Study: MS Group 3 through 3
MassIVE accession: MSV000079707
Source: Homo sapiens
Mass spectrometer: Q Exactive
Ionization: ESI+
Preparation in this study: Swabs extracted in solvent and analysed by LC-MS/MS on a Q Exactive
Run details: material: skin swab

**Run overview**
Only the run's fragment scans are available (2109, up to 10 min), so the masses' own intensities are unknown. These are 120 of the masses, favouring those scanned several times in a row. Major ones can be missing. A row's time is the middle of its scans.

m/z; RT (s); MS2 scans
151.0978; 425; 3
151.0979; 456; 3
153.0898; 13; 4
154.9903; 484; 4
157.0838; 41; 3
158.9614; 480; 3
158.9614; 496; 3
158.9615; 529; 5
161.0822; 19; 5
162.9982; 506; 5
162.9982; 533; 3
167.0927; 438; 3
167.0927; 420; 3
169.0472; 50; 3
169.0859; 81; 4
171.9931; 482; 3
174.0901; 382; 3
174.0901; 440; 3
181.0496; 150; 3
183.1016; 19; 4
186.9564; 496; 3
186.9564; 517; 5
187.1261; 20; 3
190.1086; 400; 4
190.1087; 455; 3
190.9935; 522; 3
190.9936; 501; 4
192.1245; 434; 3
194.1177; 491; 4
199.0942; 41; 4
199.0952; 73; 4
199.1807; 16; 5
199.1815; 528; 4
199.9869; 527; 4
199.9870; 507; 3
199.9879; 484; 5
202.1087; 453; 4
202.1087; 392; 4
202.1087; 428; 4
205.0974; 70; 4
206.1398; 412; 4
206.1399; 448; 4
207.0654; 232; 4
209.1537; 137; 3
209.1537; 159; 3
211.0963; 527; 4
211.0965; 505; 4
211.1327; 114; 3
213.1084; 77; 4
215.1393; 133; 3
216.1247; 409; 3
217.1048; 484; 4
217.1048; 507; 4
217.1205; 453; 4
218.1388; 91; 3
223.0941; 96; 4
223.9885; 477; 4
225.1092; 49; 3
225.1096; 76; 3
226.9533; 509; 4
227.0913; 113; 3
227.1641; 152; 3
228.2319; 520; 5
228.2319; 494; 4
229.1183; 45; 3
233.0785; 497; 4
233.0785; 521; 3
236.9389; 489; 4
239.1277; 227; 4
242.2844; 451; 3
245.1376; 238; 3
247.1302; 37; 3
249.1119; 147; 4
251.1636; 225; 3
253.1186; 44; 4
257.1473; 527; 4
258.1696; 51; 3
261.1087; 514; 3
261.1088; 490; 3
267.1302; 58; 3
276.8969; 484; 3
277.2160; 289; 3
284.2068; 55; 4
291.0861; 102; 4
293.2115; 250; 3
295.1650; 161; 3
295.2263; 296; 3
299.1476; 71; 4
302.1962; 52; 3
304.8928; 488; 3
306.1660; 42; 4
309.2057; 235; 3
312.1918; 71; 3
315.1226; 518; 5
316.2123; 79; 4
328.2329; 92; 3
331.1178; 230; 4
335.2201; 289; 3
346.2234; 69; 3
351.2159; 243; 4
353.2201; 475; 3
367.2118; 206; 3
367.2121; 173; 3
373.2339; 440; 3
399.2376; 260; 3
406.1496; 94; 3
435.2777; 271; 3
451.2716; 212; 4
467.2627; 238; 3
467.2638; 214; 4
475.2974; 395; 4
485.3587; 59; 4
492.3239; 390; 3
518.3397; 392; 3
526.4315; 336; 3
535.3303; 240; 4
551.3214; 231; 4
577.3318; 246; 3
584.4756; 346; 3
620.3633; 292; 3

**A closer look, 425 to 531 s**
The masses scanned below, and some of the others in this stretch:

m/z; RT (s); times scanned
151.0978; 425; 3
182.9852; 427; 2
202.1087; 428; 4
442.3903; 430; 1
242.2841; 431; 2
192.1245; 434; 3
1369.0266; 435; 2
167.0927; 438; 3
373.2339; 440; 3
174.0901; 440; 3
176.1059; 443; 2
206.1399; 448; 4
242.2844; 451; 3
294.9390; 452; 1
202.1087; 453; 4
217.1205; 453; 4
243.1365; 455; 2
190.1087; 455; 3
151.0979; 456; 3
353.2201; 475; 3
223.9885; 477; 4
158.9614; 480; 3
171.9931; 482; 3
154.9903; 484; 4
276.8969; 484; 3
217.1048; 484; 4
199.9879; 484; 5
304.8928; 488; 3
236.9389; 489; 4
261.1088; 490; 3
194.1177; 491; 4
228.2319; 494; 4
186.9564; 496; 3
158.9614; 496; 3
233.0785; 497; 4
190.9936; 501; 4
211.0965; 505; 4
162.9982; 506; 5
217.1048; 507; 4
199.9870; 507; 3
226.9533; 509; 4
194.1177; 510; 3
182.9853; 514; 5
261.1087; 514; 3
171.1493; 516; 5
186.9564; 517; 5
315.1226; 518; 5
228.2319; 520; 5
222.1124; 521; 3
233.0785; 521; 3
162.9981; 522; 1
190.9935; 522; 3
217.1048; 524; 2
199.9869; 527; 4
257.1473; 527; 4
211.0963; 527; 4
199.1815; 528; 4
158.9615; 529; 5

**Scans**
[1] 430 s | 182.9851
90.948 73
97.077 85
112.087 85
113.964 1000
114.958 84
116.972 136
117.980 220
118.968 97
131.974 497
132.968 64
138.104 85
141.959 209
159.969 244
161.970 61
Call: Likely inorganic or metal-containing ion.

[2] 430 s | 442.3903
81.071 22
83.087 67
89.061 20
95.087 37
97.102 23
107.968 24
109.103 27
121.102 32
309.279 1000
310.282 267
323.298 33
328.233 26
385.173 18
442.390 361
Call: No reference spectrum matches. Tentative formulas, best first: C26H52NO4+, score 0.19.

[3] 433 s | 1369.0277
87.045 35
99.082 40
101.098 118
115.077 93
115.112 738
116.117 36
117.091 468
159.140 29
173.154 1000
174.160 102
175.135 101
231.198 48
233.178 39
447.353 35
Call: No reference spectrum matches. No confident formula. Fragments with one fitting formula: 117.091 C6H13O2+, 115.112 C7H15O+.

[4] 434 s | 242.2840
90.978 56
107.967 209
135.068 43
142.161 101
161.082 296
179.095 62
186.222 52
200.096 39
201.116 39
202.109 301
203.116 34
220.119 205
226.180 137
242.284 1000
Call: Tentative composition C16H36N+. Some main peaks are unassigned, so the spectrum may be mixed.

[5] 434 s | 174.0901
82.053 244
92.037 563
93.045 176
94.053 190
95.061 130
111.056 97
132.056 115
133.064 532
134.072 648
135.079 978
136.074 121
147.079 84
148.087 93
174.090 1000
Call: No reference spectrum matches. No confident formula. Fragments with one fitting formula: 132.056 C7H6N3+, 95.061 C5H7N2+.

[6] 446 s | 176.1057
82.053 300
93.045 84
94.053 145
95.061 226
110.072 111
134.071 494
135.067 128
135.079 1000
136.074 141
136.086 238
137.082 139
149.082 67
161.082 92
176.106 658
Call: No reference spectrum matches. No confident formula. Fragments with one fitting formula: 136.086 C7H10N3+, 134.071 C7H8N3+.

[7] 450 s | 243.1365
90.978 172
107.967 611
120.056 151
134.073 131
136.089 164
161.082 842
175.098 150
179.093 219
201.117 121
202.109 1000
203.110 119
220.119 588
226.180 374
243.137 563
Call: Ion formula C12H15N6+; adduct and structure open. Another ion of the same compound would help confirm this.

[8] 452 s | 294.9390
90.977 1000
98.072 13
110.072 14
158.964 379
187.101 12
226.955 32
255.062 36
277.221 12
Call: Likely salt cluster ion.

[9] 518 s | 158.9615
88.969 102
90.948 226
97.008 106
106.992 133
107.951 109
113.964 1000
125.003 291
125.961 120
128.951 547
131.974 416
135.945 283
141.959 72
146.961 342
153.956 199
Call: Likely salt cluster ion.

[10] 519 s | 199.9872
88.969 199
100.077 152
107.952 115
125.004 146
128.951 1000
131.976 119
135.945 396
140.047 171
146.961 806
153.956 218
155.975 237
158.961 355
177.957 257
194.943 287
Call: Likely inorganic or metal-containing ion.

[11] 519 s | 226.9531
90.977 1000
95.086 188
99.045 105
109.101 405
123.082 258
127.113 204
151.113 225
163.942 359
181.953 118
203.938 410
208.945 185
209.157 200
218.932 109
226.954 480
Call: Likely salt cluster ion. A better scan would help confirm this.

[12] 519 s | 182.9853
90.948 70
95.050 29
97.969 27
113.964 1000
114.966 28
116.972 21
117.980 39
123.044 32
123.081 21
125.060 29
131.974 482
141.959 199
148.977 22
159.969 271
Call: Likely inorganic or metal-containing ion.

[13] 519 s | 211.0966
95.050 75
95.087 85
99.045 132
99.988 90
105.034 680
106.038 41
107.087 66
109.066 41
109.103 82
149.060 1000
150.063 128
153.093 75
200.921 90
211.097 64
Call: Tentatively 2-(2-Hydroxyethoxy)ethyl benzoate, O=C(OCCOCCO)c1ccccc1 (C11H14O4, [M+H]+). Class: Benzene and substituted derivatives.
Peak formulas, by exact mass: m/z 99.045 C5H7O2+ | m/z 105.034 C7H5O+ | m/z 107.087 C8H11+ | m/z 109.066 C7H9O+ | m/z 149.060 C9H9O2+ (C2H6O2 lost) | m/z 211.097 C11H15O4+ (precursor)
Ranked candidates for C11H14O4 [M+H]+: 2-(2-Hydroxyethoxy)ethyl benzoate, O=C(OCCOCCO)c1ccccc1, p=0.55 | other, p=0.45

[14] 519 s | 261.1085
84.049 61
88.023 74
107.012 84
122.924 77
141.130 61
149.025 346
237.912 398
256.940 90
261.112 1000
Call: Likely inorganic or metal-containing ion. A better scan would help confirm this.

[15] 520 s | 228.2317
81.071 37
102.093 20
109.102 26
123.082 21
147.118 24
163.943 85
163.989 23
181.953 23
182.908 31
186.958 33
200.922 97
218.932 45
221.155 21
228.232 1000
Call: Likely inorganic or metal-containing ion.

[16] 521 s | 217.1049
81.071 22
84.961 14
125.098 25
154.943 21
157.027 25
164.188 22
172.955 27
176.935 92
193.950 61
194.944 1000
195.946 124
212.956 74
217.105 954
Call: Likely inorganic or metal-containing ion.

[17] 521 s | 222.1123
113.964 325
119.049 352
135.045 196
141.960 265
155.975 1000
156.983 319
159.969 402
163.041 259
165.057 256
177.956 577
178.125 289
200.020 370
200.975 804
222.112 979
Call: Ion formula C12H16NO3+; adduct and structure open. A better scan would help confirm this. Some main peaks are unassigned, so the spectrum may be mixed.

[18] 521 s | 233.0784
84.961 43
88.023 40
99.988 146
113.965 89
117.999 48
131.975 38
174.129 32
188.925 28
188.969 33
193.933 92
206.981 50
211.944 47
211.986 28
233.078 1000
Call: Likely inorganic or metal-containing ion. A better scan would help confirm this.

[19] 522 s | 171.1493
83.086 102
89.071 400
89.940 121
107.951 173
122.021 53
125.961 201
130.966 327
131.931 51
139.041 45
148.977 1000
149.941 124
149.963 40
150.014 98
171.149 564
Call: Tentative composition C9H19N2O+. This spectrum alone may not be enough to confirm it. Some main peaks are unassigned, so the spectrum may be mixed.

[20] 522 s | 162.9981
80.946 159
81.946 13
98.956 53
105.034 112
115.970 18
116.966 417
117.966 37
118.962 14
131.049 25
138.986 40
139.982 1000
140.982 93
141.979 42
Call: Likely inorganic or metal-containing ion.

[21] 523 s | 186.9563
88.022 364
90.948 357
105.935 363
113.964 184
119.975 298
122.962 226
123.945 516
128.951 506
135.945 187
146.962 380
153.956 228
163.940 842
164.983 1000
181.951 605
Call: Likely inorganic or metal-containing ion.

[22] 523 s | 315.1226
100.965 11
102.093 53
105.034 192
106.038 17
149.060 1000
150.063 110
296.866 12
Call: Likely Diethylene glycol dibenzoate, O=C(OCCOCCOC(=O)c1ccccc1)c1ccccc1 or a close isomer (C18H18O5, [M+H]+).
Peak formulas, by exact mass: m/z 105.034 C7H5O+ | m/z 149.060 C9H9O2+
Ranked candidates for C18H18O5 [M+H]+: Diethylene glycol dibenzoate, O=C(OCCOCCOC(=O)c1ccccc1)c1ccccc1, p=0.42 | other, p=0.58

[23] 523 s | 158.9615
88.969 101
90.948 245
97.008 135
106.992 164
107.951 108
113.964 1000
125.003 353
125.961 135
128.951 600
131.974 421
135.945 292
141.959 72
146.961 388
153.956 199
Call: Likely salt cluster ion.

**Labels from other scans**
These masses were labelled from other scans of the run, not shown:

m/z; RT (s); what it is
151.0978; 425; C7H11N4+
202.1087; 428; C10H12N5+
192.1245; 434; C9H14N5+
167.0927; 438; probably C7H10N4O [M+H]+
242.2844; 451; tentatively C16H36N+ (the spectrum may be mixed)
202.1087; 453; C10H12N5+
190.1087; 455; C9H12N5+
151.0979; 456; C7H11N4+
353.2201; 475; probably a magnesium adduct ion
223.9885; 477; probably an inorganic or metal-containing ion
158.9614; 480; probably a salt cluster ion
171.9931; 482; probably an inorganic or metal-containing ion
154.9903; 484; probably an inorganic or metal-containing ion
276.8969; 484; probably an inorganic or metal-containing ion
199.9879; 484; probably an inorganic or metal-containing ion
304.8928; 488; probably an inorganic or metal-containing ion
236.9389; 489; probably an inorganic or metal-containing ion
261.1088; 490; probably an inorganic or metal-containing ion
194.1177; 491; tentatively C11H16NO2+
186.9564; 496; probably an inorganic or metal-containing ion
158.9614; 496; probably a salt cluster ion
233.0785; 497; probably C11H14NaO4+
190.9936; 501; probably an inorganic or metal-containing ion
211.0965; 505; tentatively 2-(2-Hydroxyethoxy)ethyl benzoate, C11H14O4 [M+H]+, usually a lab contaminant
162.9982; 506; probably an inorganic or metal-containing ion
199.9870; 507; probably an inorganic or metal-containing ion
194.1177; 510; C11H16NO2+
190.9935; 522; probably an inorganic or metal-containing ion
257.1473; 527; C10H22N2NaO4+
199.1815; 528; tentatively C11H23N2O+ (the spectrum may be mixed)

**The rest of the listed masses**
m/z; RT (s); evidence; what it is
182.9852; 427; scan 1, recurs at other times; probably an inorganic or metal-containing ion (perhaps background, or a peak's tail)
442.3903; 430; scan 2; not assigned
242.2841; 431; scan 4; tentatively C16H36N+ (the spectrum may be mixed)
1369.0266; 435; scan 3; not assigned
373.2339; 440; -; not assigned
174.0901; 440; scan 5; not assigned
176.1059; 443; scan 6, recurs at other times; not assigned (perhaps background, or a peak's tail)
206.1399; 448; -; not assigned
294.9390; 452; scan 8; probably a salt cluster ion
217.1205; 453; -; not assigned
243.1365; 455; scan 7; probably C12H15N6+
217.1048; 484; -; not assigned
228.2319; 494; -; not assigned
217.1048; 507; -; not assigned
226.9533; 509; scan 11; probably a salt cluster ion
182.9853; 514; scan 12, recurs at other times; probably an inorganic or metal-containing ion (perhaps background, or a peak's tail)
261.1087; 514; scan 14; probably an inorganic or metal-containing ion
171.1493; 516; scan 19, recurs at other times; tentatively C9H19N2O+ (the spectrum may be mixed) (perhaps background, or a peak's tail)
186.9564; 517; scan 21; probably an inorganic or metal-containing ion
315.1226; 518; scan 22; likely Diethylene glycol dibenzoate or an isomer, C18H18O5 [M+H]+, usually a lab contaminant
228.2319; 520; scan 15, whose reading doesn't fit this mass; not assigned
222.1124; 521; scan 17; probably C12H16NO3+ (the spectrum may be mixed)
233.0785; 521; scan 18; probably an inorganic or metal-containing ion
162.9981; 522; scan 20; probably an inorganic or metal-containing ion
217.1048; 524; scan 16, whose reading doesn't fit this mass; not assigned
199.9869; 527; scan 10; probably an inorganic or metal-containing ion
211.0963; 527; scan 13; tentatively 2-(2-Hydroxyethoxy)ethyl benzoate, C11H14O4 [M+H]+, usually a lab contaminant
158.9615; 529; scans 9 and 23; probably a salt cluster ion